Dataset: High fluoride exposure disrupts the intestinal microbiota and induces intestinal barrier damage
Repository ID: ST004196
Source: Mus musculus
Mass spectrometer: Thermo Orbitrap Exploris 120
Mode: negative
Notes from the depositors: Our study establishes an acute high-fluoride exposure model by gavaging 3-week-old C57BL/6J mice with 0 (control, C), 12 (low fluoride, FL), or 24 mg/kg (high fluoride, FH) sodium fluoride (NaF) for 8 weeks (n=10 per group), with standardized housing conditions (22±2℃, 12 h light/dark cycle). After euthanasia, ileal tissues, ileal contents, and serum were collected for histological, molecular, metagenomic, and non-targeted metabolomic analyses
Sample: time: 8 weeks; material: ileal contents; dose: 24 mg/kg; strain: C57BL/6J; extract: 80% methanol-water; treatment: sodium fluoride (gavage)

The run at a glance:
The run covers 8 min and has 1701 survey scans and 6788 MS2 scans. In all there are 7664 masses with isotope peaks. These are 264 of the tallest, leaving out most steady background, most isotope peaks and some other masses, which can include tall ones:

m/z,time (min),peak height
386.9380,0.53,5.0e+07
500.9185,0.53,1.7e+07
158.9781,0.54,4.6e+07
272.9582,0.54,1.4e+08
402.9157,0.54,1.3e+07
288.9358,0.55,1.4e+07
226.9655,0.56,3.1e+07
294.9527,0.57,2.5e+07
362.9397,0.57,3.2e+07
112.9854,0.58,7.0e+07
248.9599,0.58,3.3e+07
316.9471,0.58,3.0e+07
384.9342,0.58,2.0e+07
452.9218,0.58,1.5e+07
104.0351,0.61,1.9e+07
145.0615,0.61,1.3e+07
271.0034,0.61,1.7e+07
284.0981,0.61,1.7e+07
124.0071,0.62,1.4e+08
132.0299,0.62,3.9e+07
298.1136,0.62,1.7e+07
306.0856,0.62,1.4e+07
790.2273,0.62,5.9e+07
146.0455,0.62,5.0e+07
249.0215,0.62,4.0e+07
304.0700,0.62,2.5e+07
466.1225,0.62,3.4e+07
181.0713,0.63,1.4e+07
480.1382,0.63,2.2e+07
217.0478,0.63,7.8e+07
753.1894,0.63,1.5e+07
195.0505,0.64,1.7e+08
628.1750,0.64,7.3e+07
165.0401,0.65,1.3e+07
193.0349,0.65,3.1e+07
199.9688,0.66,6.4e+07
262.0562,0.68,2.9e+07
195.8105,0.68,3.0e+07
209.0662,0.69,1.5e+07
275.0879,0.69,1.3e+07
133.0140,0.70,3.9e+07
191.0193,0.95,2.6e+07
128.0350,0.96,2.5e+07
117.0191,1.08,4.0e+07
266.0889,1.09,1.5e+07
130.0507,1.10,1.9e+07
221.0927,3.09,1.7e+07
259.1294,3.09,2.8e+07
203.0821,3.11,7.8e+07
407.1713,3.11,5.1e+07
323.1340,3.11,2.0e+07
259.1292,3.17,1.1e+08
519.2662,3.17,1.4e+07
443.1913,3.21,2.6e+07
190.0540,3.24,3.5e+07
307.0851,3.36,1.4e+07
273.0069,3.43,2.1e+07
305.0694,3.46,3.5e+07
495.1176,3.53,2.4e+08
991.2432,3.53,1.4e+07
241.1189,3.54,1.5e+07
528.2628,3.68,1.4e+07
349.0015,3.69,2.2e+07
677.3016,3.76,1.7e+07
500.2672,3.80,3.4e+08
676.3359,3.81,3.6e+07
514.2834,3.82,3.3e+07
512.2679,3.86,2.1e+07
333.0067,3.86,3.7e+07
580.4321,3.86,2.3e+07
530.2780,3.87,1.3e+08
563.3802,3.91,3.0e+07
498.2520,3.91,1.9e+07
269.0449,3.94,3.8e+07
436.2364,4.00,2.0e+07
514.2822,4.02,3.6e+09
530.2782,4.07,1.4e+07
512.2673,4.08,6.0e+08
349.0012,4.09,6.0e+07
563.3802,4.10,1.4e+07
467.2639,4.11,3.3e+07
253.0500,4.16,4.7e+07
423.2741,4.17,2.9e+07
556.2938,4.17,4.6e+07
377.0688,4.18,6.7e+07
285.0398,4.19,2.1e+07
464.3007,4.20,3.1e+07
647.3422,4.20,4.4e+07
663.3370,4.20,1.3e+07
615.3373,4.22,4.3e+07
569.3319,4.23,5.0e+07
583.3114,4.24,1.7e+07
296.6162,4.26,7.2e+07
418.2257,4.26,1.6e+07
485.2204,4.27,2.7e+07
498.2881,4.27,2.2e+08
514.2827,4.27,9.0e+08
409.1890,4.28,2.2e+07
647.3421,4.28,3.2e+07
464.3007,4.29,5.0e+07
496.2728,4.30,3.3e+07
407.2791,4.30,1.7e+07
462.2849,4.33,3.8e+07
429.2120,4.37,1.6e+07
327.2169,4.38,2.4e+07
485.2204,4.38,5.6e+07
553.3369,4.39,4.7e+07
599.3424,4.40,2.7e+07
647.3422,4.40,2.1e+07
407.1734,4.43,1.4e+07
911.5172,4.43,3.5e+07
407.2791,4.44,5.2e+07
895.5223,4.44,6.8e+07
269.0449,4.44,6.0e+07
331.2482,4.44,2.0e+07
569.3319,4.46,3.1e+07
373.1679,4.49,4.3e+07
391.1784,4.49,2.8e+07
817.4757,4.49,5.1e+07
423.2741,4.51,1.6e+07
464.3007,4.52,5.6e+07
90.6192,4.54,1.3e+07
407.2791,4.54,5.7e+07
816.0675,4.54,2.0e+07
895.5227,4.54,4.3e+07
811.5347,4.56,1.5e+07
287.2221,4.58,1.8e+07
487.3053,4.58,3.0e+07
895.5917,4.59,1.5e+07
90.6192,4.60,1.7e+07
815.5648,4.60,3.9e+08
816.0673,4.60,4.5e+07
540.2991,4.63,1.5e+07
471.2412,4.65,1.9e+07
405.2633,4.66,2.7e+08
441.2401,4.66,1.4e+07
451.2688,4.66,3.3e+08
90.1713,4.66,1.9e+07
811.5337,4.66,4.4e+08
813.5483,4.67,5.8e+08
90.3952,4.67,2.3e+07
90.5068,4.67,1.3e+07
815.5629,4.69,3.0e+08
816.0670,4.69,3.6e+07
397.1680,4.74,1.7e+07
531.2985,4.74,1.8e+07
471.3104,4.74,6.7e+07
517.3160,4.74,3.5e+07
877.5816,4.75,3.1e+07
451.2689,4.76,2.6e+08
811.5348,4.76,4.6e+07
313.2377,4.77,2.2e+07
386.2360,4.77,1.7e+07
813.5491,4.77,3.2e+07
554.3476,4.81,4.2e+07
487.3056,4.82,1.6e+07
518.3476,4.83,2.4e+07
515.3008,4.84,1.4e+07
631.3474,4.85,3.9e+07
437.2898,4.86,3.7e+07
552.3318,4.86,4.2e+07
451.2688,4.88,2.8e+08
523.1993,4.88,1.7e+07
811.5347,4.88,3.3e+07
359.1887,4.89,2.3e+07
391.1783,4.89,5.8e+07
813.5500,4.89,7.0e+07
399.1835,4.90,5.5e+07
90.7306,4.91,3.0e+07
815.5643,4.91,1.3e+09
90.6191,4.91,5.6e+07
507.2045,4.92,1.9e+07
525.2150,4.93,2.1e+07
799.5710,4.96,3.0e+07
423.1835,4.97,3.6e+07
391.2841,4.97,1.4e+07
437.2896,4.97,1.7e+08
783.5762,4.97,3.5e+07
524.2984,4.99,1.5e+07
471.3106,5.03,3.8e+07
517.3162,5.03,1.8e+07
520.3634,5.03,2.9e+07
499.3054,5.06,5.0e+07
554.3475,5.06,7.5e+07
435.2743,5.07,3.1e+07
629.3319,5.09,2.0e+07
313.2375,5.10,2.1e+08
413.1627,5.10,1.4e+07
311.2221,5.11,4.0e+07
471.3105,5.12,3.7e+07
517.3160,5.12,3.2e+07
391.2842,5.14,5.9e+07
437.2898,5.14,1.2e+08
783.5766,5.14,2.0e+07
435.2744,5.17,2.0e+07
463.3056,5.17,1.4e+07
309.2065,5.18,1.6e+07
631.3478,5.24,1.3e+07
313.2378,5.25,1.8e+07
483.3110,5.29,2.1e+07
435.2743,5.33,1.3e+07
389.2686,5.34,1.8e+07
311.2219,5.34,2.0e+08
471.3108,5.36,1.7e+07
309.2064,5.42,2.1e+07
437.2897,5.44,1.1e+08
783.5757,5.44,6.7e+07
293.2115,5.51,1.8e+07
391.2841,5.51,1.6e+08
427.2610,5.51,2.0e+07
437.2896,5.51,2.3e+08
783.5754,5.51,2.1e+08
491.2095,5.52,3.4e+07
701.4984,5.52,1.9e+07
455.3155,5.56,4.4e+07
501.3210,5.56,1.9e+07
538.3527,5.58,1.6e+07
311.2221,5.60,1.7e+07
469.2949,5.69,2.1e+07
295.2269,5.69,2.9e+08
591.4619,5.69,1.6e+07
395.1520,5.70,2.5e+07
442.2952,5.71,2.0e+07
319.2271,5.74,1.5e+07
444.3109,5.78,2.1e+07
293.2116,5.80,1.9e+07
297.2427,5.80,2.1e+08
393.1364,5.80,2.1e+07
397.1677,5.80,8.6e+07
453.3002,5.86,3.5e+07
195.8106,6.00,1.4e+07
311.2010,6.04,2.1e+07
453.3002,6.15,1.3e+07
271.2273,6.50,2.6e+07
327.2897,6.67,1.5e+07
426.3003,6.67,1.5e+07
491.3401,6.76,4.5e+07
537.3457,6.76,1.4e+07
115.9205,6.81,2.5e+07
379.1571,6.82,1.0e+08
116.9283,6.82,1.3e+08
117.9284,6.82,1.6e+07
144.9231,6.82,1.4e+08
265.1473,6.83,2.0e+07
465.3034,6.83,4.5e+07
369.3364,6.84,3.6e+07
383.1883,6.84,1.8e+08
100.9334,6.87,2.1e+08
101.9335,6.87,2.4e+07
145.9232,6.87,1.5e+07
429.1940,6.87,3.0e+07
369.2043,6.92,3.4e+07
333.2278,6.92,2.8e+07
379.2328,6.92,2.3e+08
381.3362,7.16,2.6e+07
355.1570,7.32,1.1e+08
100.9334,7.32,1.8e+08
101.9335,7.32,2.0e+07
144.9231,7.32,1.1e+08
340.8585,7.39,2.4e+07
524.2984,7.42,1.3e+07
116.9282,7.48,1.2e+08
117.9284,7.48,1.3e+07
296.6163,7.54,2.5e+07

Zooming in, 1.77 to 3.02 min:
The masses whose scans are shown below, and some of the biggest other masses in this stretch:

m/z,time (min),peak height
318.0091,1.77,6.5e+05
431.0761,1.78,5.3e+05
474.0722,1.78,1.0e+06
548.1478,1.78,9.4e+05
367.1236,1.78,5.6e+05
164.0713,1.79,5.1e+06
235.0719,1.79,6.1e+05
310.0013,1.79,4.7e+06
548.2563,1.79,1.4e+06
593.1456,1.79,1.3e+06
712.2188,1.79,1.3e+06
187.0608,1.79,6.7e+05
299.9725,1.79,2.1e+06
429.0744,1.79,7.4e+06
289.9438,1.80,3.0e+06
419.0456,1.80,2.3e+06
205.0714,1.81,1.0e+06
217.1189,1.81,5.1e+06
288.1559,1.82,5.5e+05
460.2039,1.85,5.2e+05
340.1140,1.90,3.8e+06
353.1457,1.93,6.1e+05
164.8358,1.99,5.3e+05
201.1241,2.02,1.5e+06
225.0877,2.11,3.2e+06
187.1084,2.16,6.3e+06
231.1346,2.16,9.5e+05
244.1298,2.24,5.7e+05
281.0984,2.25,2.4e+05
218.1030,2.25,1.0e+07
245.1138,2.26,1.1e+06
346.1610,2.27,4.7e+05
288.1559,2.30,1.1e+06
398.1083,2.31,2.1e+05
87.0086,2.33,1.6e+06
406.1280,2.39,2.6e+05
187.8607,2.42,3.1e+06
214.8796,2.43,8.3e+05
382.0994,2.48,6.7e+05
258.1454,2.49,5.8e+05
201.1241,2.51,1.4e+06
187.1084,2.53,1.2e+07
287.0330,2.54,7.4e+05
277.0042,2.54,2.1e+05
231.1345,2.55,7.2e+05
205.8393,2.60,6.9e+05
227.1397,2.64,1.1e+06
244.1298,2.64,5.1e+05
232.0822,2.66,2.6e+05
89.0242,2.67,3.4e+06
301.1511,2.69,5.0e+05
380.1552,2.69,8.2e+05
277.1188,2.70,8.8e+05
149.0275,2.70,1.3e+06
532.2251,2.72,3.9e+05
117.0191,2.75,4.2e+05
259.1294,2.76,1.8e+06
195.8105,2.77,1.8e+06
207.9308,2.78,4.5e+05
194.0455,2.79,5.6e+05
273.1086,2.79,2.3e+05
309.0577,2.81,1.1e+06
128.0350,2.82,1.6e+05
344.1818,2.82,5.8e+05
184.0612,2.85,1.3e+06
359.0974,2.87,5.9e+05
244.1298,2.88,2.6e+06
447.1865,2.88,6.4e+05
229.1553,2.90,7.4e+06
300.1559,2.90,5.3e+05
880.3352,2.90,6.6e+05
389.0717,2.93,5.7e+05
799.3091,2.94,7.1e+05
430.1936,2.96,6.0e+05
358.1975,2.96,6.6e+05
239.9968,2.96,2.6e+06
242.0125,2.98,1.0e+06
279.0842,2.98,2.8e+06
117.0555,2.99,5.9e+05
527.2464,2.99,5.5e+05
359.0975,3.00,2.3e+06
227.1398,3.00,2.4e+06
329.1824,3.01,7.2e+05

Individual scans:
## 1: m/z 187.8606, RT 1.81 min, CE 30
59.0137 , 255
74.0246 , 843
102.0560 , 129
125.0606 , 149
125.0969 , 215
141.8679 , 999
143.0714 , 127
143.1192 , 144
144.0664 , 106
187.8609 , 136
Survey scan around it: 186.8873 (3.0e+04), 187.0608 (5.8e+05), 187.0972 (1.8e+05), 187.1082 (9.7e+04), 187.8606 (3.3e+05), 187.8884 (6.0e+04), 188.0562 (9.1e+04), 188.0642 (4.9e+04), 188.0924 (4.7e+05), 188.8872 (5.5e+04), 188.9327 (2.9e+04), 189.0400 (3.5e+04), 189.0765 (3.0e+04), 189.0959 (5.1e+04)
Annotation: Reads as inorganic or metal-containing ion. This scan alone may not settle the call. Confidence 0.78. The spectrum may be mixed.

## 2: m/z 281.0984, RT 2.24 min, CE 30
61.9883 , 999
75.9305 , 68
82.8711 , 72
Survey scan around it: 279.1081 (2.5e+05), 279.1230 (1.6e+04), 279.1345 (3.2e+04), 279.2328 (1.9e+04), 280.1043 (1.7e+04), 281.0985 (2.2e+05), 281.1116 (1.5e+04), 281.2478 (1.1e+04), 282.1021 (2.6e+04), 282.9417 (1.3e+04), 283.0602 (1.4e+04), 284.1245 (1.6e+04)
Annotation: Tentative composition C9H17N2O8-. Confidence 0.78.

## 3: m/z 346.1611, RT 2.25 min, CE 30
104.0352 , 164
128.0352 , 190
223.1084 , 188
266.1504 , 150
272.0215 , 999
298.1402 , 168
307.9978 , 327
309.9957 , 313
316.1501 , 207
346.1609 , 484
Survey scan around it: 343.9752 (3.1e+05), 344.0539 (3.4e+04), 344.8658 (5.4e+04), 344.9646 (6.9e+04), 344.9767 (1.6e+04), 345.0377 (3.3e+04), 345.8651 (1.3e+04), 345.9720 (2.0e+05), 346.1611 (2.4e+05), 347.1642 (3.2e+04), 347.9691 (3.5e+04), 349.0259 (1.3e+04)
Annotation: Ion C14H24N3O7-, likely [M-H]- of C14H25N3O7; structure open.

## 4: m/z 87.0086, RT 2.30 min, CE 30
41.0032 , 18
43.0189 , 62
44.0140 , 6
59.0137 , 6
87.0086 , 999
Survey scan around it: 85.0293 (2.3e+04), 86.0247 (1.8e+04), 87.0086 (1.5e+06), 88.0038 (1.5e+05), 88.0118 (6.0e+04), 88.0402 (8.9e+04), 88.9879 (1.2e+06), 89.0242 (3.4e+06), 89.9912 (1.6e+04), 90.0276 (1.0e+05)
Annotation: Ion formula C3H3O3-; adduct and structure open. Confidence 1.00.
Peaks: m/z 87.0086 C3H3O3- precursor | m/z 59.0137 C2H3O2- (CO lost) | m/z 43.0189 C2H3O- (CO2 lost) | m/z 41.0032 C2HO- (CH2O2 lost)

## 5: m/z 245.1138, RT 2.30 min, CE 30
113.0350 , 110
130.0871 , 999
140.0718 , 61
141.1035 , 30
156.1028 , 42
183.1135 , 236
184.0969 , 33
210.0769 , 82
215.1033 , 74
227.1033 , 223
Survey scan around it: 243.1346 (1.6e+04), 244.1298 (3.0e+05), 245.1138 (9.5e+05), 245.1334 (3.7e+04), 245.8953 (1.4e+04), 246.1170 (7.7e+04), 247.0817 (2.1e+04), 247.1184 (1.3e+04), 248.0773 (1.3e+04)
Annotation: Ion C10H17N2O5-, likely [M-H]- of C10H18N2O5; structure open. Confidence 0.99. Class: Carboxylic acids and derivatives.
Peaks: m/z 227.1033 C10H15N2O4- (H2O lost) | m/z 215.1033 C9H15N2O4- (CH2O lost) | m/z 210.0769 C10H12NO4- (H2O + NH3 lost) | m/z 183.1135 C9H15N2O2- (CH2O3 lost) | m/z 156.1028 C8H14NO2- (C2H3NO3 lost) | m/z 140.0718 C7H10NO2- | m/z 130.0871 C6H12NO2- | m/z 113.0350 C4H5N2O2-
Chance of each structure for C10H18N2O5 [M-H]-: aspartylleucine, CC(C)CC(NC(=O)C(N)CC(=O)O)C(=O)O (0.16) | Asp-Ile, CCC(C)C(NC(=O)C(N)CC(=O)O)C(=O)O (0.14) | not listed (0.70)

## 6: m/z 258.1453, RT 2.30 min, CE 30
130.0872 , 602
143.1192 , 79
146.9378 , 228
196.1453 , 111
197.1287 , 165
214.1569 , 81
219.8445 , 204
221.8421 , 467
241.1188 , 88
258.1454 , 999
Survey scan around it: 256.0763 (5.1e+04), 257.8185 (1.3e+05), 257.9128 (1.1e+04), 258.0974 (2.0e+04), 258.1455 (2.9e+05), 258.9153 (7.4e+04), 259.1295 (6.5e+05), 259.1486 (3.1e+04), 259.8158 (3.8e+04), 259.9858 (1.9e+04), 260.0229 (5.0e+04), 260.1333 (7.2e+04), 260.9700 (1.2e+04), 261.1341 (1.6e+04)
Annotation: Ion C11H20N3O4-, likely [M-H]- of C11H21N3O4; structure open. Confidence 1.00. Class: Carboxylic acids and derivatives.
Peaks: m/z 258.1454 C11H20N3O4- precursor | m/z 241.1188 C11H17N2O4- (NH3 lost) | m/z 197.1287 C10H17N2O2- (CH3NO2 lost) | m/z 196.1453 C10H18N3O- (CH2O3 lost) | m/z 143.1192 C7H15N2O- | m/z 130.0872 C6H12NO2-

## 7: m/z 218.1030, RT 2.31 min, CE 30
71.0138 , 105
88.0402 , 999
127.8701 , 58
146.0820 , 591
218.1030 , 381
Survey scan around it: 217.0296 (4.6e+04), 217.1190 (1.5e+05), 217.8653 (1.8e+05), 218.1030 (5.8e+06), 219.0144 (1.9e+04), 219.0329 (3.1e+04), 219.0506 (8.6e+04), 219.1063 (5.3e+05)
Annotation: [M-H]- of C9H17NO5: pantothenic acid, CC(C)(CO)C(O)C(=O)NCCC(=O)O. Confidence 0.97.
Peaks: m/z 218.1030 C9H16NO5- precursor | m/z 146.0820 C6H12NO3- (C3H4O2 lost) | m/z 88.0402 C3H6NO2- | m/z 71.0138 C3H3O2-
Chance of each structure for C9H17NO5 [M-H]-: pantothenic acid, CC(C)(CO)C(O)C(=O)NCCC(=O)O (0.97) | not listed (0.03)

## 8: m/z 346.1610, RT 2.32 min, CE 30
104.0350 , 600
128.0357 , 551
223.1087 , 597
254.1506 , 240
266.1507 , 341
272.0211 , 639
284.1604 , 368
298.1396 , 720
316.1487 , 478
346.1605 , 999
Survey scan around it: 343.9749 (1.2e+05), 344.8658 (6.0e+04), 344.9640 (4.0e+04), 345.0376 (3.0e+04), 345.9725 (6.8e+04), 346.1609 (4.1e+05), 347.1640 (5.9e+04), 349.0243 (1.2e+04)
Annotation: Ion C14H24N3O7-, likely [M-H]- of C14H25N3O7; structure open. Confidence 0.97. Class: Polypeptides.
Peaks: m/z 346.1605 C14H24N3O7- precursor | m/z 298.1396 C13H20N3O5- (CH4O2 lost) | m/z 284.1604 C13H22N3O4- (CH2O3 lost) | m/z 266.1507 C13H20N3O3- (CH4O4 lost) | m/z 254.1506 C12H20N3O3- (C2H4O4 lost) | m/z 223.1087 C11H15N2O3- | m/z 128.0357 C5H6NO3- | m/z 104.0350 C3H6NO3-

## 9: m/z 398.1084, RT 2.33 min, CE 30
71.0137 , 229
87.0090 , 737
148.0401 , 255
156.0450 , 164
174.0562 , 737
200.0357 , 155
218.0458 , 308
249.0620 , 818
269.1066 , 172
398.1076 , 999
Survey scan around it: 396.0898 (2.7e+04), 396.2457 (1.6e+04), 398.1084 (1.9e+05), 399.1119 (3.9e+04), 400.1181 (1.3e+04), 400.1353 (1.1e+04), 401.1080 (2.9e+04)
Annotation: Ion C17H20NO10-, likely [M-H]- of C17H21NO10; structure open. Confidence 0.84.
Peaks: m/z 398.1076 C17H20NO10- precursor | m/z 249.0620 C9H13O8- | m/z 218.0458 C11H8NO4- | m/z 200.0357 C11H6NO3- | m/z 174.0562 C10H8NO2- | m/z 156.0450 C10H6NO- | m/z 148.0401 C8H6NO2- | m/z 87.0090 C3H3O3- | m/z 71.0137 C3H3O2-

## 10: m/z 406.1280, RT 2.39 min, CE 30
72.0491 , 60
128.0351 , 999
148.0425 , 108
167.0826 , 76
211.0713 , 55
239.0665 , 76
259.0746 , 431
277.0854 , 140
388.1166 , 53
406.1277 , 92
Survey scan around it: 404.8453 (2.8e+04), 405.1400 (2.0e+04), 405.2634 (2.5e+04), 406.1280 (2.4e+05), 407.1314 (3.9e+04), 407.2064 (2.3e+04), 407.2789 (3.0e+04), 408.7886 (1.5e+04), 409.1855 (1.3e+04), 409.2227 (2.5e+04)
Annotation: Tentatively gamma-Glutamyl-gamma-glutamyl-methionine, CSCCC(NC(=O)CCC(NC(=O)CCC(N)C(=O)O)C(=O)O)C(=O)O or a related isomer (C15H25N3O8S, [M-H]-). Confidence 0.52.
Peaks: m/z 406.1277 C15H24N3O8S- precursor | m/z 388.1166 C15H22N3O7S- (H2O lost) | m/z 277.0854 C10H17N2O5S- | m/z 259.0746 C10H15N2O4S- | m/z 239.0665 C10H11N2O5- | m/z 211.0713 C9H11N2O4- | m/z 167.0826 C8H11N2O2- | m/z 148.0425 C5H10NO2S- | m/z 128.0351 C5H6NO3-
Chance of each structure for C15H25N3O8S [M-H]-: gamma-Glutamyl-gamma-glutamyl-methionine, CSCCC(NC(=O)CCC(NC(=O)CCC(N)C(=O)O)C(=O)O)C(=O)O (0.18) | Met-Glu-Glu, CSCCC(N)C(=O)NC(CCC(=O)O)C(=O)NC(CCC(=O)O)C(=O)O (0.07) | Glu-Glu-Met, CSCCC(NC(=O)C(CCC(=O)O)NC(=O)C(N)CCC(=O)O)C(=O)O (0.03) | not listed (0.72)

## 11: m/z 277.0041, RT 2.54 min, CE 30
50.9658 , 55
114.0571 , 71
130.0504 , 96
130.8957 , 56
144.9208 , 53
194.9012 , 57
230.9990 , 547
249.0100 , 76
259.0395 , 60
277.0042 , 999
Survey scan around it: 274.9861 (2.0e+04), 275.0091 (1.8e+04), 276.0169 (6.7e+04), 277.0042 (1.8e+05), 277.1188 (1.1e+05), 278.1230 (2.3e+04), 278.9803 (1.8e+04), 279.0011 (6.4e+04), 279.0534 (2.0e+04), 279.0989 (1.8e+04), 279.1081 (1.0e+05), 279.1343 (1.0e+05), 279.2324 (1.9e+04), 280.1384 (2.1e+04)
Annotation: Losses from the precursor: CO to 249.0100, CH2O2 to 230.9990. Candidate ion formulas, none certain: C9H10ClN2O4S-, score 0.20.

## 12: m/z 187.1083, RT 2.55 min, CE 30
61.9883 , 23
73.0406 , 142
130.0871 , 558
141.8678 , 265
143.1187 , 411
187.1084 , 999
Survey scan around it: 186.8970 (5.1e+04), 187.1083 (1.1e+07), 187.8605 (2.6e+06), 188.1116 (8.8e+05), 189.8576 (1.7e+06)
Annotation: Tentatively Gly-Leu, CC(C)CC(NC(=O)CN)C(=O)O or a related isomer (C8H16N2O3, [M-H]-). Confidence 0.60. Class: Carboxylic acids and derivatives.
Peaks: m/z 187.1084 C8H15N2O3- precursor | m/z 143.1187 C7H15N2O- (CO2 lost) | m/z 130.0871 C6H12NO2- (C2H3NO lost) | m/z 73.0406 C2H5N2O-

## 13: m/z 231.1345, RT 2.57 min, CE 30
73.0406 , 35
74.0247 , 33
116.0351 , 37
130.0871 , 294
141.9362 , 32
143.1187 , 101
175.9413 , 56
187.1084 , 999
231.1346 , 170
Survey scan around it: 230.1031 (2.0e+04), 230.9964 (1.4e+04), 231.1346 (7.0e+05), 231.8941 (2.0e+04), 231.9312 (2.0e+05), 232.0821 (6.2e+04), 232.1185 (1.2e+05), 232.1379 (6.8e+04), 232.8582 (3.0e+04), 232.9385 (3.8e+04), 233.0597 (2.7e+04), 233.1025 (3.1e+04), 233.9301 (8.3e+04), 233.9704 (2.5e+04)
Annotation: Ion C10H19N2O4-, likely [M-H]- of C10H20N2O4; structure open. Confidence 0.97. Class: Carboxylic acids and derivatives.
Peaks: m/z 231.1346 C10H19N2O4- precursor | m/z 187.1084 C8H15N2O3- (C2H4O lost) | m/z 143.1187 C7H15N2O- (C3H4O3 lost) | m/z 130.0871 C6H12NO2-

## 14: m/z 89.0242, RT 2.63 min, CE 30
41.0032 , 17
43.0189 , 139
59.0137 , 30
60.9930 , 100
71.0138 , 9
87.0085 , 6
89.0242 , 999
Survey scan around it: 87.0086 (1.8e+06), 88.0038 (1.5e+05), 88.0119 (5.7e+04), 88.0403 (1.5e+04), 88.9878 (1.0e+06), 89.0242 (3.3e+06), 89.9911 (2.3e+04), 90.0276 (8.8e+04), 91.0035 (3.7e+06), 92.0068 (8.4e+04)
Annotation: Ion formula C3H5O3-; adduct and structure open. May be an in-source fragment. Confidence 1.00.
Peaks: m/z 89.0242 C3H5O3- precursor | m/z 71.0138 C3H3O2- (H2O lost) | m/z 60.9930 CHO3- (C2H4 lost) | m/z 59.0137 C2H3O2- (CH2O lost) | m/z 43.0189 C2H3O- (CH2O2 lost) | m/z 41.0032 C2HO- (CH4O2 lost)

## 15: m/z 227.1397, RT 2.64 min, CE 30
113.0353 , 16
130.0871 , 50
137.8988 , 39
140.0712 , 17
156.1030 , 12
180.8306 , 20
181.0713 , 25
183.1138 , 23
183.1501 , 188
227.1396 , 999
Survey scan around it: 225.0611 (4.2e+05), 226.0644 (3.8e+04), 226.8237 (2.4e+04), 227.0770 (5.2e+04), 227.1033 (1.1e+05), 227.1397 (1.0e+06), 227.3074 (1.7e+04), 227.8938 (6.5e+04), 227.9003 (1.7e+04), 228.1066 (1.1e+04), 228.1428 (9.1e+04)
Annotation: Ion formula C11H19N2O3-; adduct and structure open. Confidence 1.00.
Peaks: m/z 227.1396 C11H19N2O3- precursor | m/z 183.1501 C10H19N2O- (CO2 lost) | m/z 183.1138 C9H15N2O2- (C2H4O lost) | m/z 156.1030 C8H14NO2- (C3H5NO lost) | m/z 140.0712 C7H10NO2- (C4H9NO lost) | m/z 130.0871 C6H12NO2- (C5H7NO lost) | m/z 113.0353 C4H5N2O2-

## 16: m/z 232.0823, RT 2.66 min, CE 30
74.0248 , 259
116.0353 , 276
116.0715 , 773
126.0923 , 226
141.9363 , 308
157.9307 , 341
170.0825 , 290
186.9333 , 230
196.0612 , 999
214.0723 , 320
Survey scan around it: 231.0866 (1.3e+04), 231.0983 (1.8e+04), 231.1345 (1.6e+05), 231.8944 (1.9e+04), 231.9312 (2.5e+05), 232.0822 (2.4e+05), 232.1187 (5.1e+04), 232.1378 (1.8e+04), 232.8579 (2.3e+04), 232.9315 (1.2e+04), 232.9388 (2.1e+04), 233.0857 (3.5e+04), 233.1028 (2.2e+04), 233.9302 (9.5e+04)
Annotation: Tentative composition C9H14NO6-. Confidence 0.61. The spectrum may be mixed.
Peaks: m/z 214.0723 C9H12NO5- (H2O lost) | m/z 196.0612 C9H10NO4- (2 H2O lost) | m/z 170.0825 C8H12NO3- (CH2O3 lost) | m/z 126.0923 C7H12NO- | m/z 116.0715 C5H10NO2- | m/z 116.0353 C4H6NO3- | m/z 74.0248 C2H4NO2-

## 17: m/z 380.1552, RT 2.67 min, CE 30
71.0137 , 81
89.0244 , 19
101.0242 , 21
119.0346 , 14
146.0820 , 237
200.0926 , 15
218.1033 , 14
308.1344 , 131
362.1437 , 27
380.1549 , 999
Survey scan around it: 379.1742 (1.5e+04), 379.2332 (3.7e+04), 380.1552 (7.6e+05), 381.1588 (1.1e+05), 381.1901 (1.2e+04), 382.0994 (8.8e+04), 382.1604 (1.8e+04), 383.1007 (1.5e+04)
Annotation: Ion formula C15H26NO10-; adduct and structure open. Confidence 1.00.
Peaks: m/z 380.1549 C15H26NO10- precursor | m/z 308.1344 C12H22NO8- (C3H4O2 lost) | m/z 218.1033 C9H16NO5- | m/z 200.0926 C9H14NO4- | m/z 146.0820 C6H12NO3- | m/z 119.0346 C4H7O4- | m/z 101.0242 C4H5O3- | m/z 89.0244 C3H5O3- | m/z 71.0137 C3H3O2-

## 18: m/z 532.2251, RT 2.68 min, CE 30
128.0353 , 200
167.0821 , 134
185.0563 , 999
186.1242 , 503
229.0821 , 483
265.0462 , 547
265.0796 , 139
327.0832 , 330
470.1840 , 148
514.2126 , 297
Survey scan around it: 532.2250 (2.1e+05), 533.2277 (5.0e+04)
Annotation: Ion C21H34N5O11-, likely [M-H]- of C21H35N5O11; structure open. Confidence 0.99.
Peaks: m/z 327.0832 C13H15N2O8- | m/z 265.0462 C11H9N2O6- | m/z 229.0821 C9H13N2O5- | m/z 186.1242 C8H16N3O2- | m/z 185.0563 C7H9N2O4- | m/z 167.0821 C8H11N2O2- | m/z 128.0353 C5H6NO3-

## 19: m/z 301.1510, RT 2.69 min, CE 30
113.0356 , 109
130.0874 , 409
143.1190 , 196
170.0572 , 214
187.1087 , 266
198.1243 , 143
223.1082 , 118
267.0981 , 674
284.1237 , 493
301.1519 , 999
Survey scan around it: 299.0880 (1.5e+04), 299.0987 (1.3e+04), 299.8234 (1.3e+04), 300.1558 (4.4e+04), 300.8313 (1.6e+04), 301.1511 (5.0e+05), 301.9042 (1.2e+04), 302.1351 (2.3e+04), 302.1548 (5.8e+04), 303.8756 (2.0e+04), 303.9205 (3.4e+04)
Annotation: Ion formula C12H21N4O5-; adduct and structure open. Confidence 1.00. Class: Polypeptides. May be an in-source fragment.
Peaks: m/z 301.1519 C12H21N4O5- precursor | m/z 284.1237 C12H18N3O5- (NH3 lost) | m/z 223.1082 C11H15N2O3- (CH6N2O2 lost) | m/z 198.1243 C9H16N3O2- | m/z 187.1087 C8H15N2O3- | m/z 170.0572 C6H8N3O3- | m/z 143.1190 C7H15N2O- | m/z 130.0874 C6H12NO2- | m/z 113.0356 C4H5N2O2-

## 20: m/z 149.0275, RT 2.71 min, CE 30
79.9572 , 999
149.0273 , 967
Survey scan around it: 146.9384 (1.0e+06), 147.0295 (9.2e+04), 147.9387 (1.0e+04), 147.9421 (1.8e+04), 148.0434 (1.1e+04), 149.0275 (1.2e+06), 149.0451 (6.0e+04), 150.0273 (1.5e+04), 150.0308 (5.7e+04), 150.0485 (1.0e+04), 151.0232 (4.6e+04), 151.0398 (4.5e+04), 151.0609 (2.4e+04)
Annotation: Ion C5H9O3S-, likely [M-H]- of C5H10O3S; structure open. Confidence 0.99.
Chance of each structure for C5H10O3S [M-H]-: pent-2-ene-1-sulfonic acid, CCC=CCS(=O)(=O)O (0.09) | 2-methylbut-2-ene-1-sulfonic acid, CC=C(C)CS(=O)(=O)O (0.06) | 3-methylbut-2-ene-1-sulfonic acid, CC(C)=CCS(=O)(=O)O (0.04) | not listed (0.81)

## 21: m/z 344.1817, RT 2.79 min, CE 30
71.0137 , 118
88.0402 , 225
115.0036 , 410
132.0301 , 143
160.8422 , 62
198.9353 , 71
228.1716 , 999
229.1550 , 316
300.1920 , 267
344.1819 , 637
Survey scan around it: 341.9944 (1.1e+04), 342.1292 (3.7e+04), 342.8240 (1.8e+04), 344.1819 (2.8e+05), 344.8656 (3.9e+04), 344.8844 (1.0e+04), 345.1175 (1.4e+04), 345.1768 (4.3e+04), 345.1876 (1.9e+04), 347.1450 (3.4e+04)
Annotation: Ion formula C15H26N3O6-; adduct and structure open. Confidence 1.00.
Peaks: m/z 344.1819 C15H26N3O6- precursor | m/z 300.1920 C14H26N3O4- (CO2 lost) | m/z 229.1550 C11H21N2O3- | m/z 228.1716 C11H22N3O2- | m/z 132.0301 C4H6NO4- | m/z 115.0036 C4H3O4- | m/z 88.0402 C3H6NO2- | m/z 71.0137 C3H3O2-

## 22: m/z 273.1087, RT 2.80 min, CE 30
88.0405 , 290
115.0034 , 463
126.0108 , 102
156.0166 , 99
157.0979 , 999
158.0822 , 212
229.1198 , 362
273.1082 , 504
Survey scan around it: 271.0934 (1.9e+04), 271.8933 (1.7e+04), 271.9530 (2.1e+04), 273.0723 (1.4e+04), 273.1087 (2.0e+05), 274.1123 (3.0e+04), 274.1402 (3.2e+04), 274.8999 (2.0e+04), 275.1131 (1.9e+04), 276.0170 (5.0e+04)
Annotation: Ion formula C11H17N2O6-; adduct and structure open. Confidence 1.00.
Peaks: m/z 273.1082 C11H17N2O6- precursor | m/z 229.1198 C10H17N2O4- (CO2 lost) | m/z 158.0822 C7H12NO3- | m/z 157.0979 C7H13N2O2- | m/z 115.0034 C4H3O4- | m/z 88.0405 C3H6NO2-

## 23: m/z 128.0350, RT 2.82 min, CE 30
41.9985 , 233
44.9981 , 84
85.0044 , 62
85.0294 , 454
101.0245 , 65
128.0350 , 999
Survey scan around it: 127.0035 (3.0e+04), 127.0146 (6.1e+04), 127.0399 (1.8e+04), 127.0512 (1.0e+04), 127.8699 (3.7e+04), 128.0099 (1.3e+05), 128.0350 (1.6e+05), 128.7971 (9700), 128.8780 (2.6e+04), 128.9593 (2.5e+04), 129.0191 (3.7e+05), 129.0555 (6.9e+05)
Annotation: Ion formula C5H6NO3-; adduct and structure open. Confidence 1.00.
Peaks: m/z 128.0350 C5H6NO3- precursor | m/z 101.0245 C4H5O3- (HCN lost) | m/z 85.0294 C4H5O2- (HNCO lost) | m/z 44.9981 CHO2- (C4H5NO lost) | m/z 41.9985 CNO- (C4H6O2 lost)

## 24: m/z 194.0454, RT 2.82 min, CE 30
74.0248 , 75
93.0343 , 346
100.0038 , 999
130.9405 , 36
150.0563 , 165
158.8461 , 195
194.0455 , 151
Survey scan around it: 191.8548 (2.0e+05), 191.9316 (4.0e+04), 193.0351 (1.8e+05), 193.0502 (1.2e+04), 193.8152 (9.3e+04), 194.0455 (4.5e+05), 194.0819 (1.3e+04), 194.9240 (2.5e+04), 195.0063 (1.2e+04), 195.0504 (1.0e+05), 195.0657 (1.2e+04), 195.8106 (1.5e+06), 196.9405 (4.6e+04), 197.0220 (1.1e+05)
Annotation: Ion formula C9H8NO4-; adduct and structure open. Confidence 1.00. Class: Carboxylic acids and derivatives.
Peaks: m/z 194.0455 C9H8NO4- precursor | m/z 150.0563 C8H8NO2- (CO2 lost) | m/z 100.0038 C3H2NO3- (C6H6O lost) | m/z 93.0343 C6H5O- | m/z 74.0248 C2H4NO2-

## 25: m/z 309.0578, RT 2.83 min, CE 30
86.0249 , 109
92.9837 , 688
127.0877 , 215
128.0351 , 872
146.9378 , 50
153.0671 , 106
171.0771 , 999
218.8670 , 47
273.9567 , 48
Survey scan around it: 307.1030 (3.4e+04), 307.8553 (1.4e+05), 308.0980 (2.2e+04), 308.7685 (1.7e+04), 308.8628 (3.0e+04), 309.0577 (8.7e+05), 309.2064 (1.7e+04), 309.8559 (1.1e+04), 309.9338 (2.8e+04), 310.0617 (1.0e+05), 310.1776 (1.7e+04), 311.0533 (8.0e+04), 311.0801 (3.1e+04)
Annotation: Ion C10H17N2O5S2-, likely [M-H]- of C10H18N2O5S2; structure open. Confidence 0.96.
Peaks: m/z 171.0771 C7H11N2O3- | m/z 153.0671 C7H9N2O2- | m/z 128.0351 C5H6NO3- | m/z 127.0877 C6H11N2O- | m/z 86.0249 C3H4NO2-
Chance of each structure for C10H18N2O5S2 [M-H]-: CSCSCC(NC(=O)CCC(N)C(=O)O)C(=O)O (in silico) (0.16) | CCSSCC(NC(=O)CCC(N)C(=O)O)C(=O)O (in silico) (0.04) | not listed (0.80)

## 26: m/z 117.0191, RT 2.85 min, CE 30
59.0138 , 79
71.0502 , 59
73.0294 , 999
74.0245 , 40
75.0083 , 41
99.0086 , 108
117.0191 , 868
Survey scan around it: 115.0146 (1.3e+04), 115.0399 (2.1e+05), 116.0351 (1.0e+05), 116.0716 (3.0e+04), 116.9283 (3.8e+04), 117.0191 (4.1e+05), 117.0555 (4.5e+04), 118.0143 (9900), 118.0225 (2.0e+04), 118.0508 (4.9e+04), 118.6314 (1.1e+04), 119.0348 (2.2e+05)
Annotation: Ion formula C4H5O4-; adduct and structure open. Confidence 1.00.
Peaks: m/z 117.0191 C4H5O4- precursor | m/z 99.0086 C4H3O3- (H2O lost) | m/z 75.0083 C2H3O3- (C2H2O lost) | m/z 73.0294 C3H5O2- (CO2 lost) | m/z 59.0138 C2H3O2- (C2H2O2 lost)

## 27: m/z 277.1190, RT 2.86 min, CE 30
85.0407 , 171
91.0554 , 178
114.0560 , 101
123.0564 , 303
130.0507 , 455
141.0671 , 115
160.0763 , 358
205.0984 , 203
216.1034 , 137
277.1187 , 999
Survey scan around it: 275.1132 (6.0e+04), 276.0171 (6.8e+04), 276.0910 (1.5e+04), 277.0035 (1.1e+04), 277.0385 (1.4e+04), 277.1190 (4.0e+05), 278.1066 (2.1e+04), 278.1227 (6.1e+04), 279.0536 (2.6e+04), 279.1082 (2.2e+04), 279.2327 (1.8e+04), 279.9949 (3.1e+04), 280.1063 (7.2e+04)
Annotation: Tentatively NC(Cc1ccccc1)C(=O)N1CC(O)CC1C(=O)O or a related isomer (C14H18N2O4, [M-H]-). Confidence 0.55. Class: Carboxylic acids and derivatives.
Peaks: m/z 277.1187 C14H17N2O4- precursor | m/z 216.1034 C13H14NO2- (CH3NO2 lost) | m/z 205.0984 C11H13N2O2- (C3H4O2 lost) | m/z 160.0763 C10H10NO- | m/z 141.0671 C6H9N2O2- | m/z 130.0507 C5H8NO3- | m/z 123.0564 C6H7N2O- | m/z 114.0560 C5H8NO2- | m/z 91.0554 C7H7- | m/z 85.0407 C3H5N2O-

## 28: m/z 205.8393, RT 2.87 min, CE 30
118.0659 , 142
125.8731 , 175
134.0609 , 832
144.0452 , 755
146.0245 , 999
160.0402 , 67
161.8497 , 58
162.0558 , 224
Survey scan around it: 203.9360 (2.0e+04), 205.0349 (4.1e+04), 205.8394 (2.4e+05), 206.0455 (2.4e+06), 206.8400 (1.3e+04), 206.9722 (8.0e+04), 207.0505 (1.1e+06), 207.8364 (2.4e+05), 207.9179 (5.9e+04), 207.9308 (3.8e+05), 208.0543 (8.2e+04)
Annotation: Reads as inorganic or metal-containing ion. This scan alone may not settle the call. Confidence 0.78. The spectrum may be mixed.

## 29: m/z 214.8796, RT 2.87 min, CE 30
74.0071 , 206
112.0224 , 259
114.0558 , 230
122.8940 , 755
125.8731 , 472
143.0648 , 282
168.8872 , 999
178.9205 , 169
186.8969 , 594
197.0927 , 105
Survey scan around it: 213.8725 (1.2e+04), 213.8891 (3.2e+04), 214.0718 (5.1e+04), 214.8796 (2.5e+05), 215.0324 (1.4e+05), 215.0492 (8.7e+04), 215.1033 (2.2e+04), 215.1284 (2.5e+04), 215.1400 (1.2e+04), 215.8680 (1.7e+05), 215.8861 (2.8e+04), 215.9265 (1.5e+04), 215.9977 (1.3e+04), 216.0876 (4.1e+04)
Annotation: Reads as inorganic or metal-containing ion. Confidence 0.80. The spectrum may be mixed.

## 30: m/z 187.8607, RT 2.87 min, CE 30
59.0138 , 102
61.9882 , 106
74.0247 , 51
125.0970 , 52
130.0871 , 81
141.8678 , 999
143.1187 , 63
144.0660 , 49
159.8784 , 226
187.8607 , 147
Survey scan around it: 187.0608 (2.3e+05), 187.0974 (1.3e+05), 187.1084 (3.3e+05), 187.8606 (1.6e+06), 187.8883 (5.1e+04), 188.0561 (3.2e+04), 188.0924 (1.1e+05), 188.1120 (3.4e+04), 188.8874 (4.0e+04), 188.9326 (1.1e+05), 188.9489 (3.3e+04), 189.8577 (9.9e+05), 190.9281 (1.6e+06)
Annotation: Reads as inorganic or metal-containing ion. Confidence 0.80.

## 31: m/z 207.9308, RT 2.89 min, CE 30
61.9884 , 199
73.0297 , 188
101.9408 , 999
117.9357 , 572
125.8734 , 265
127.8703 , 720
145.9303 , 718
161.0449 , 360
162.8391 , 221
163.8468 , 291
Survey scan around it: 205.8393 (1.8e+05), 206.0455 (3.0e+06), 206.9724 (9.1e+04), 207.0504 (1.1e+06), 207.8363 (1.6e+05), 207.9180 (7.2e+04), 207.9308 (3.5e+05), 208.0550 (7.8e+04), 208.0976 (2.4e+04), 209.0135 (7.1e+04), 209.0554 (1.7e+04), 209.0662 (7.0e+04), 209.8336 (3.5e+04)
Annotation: Reads as inorganic or metal-containing ion. Confidence 0.80.

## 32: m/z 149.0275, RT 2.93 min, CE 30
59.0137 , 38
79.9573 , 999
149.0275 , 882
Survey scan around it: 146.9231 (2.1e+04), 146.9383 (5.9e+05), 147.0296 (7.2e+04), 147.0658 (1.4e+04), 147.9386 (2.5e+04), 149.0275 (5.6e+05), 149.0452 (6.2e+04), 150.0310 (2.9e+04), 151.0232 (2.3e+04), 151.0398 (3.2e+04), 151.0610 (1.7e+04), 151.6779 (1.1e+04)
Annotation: Ion C5H9O3S-, likely [M-H]- of C5H10O3S; structure open. Confidence 0.99. Class: Organic sulfonic acids and derivatives.
Chance of each structure for C5H10O3S [M-H]-: pent-2-ene-1-sulfonic acid, CCC=CCS(=O)(=O)O (0.09) | 2-methylbut-2-ene-1-sulfonic acid, CC=C(C)CS(=O)(=O)O (0.06) | 3-methylbut-2-ene-1-sulfonic acid, CC(C)=CCS(=O)(=O)O (0.04) | not listed (0.81)

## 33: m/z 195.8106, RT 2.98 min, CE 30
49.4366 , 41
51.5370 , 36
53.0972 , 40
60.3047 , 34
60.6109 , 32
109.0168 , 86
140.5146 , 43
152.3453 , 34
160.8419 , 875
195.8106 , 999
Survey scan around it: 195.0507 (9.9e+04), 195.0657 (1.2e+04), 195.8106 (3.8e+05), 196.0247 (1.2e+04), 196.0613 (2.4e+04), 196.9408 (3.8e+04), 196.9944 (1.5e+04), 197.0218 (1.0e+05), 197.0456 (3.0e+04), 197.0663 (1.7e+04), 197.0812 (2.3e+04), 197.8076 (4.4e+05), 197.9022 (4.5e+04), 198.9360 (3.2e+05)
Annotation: Reads as inorganic or metal-containing ion. This scan alone may not settle the call. Confidence 0.78.

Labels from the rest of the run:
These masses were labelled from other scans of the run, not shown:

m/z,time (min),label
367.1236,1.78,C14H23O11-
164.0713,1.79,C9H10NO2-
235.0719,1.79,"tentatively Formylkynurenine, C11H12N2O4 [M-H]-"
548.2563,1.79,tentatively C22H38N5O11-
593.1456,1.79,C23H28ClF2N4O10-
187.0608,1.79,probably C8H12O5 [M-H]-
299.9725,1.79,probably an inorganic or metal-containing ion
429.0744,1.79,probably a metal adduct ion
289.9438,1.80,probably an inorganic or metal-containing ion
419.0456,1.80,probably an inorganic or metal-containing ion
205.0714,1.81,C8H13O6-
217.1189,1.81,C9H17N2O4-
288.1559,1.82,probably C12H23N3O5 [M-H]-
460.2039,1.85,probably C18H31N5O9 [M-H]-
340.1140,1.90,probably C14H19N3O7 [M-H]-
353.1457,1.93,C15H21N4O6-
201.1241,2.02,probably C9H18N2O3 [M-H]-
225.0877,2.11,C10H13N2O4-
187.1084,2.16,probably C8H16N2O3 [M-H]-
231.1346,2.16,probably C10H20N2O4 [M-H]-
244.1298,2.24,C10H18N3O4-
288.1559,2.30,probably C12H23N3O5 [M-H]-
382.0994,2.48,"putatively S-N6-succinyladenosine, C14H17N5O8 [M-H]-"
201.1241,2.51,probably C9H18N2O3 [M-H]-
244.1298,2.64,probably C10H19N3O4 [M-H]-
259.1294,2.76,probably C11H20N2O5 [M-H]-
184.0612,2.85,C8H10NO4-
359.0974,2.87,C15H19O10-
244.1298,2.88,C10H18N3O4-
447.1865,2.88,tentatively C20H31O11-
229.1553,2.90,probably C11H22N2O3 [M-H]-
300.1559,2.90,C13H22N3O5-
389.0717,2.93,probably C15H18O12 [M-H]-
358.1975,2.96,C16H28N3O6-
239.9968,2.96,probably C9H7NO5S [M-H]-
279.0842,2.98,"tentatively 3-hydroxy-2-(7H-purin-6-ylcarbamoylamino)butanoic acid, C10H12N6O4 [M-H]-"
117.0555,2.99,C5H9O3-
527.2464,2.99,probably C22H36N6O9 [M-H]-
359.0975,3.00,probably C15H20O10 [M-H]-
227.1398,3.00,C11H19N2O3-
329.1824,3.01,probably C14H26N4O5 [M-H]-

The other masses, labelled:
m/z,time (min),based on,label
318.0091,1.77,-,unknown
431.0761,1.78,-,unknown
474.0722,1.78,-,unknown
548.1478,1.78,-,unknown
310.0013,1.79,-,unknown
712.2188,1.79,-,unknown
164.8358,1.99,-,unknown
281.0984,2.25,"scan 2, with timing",probably [M+NO3]- of the molecule that gives 218.1030 (pantothenic acid)
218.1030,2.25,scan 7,"pantothenic acid, C9H17NO5 [M-H]-"
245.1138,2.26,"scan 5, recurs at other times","probably C10H18N2O5 [M-H]- (perhaps background, or a peak's tail)"
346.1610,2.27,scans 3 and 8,probably C14H25N3O7 [M-H]-
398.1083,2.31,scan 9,probably C17H21NO10 [M-H]-
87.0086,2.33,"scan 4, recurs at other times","C3H3O3- (perhaps background, or a peak's tail)"
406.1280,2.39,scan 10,"tentatively gamma-Glutamyl-gamma-glutamyl-methionine or an isomer, C15H25N3O8S [M-H]-"
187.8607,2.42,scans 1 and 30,probably an inorganic or metal-containing ion
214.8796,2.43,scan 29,probably an inorganic or metal-containing ion
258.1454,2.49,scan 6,probably C11H21N3O4 [M-H]-
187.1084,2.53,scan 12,"tentatively Gly-Leu or an isomer, C8H16N2O3 [M-H]-"
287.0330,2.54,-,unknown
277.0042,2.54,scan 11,unknown
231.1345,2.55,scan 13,probably C10H20N2O4 [M-H]-
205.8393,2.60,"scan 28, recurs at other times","probably an inorganic or metal-containing ion (perhaps background, or a peak's tail)"
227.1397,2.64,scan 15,C11H19N2O3-
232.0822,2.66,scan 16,tentatively C9H14NO6- (the spectrum may be mixed)
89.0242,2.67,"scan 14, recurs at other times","C3H5O3- (perhaps background, or a peak's tail)"
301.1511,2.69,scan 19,C12H21N4O5-
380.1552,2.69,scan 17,C15H26NO10-
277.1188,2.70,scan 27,"tentatively NC(Cc1ccccc1)C(=O)N1CC(O)CC1C(=O)O or an isomer, C14H18N2O4 [M-H]-"
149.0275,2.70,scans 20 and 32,probably C5H10O3S [M-H]-
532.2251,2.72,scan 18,probably C21H35N5O11 [M-H]-
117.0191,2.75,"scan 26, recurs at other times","C4H5O4- (perhaps background, or a peak's tail)"
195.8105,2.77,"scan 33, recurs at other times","probably an inorganic or metal-containing ion (perhaps background, or a peak's tail)"
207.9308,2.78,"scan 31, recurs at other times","probably an inorganic or metal-containing ion (perhaps background, or a peak's tail)"
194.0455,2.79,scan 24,C9H8NO4-
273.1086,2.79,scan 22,C11H17N2O6-
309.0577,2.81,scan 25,probably C10H18N2O5S2 [M-H]-
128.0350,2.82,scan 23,C5H6NO3-
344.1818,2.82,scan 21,C15H26N3O6-
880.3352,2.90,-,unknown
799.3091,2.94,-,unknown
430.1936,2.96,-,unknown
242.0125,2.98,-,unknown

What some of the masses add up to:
- At 2.25 min, 2 masses probably come from one molecule, pantothenic acid (C9H17NO5): 218.1030 [M-H]- and 281.0984 [M+NO3]-.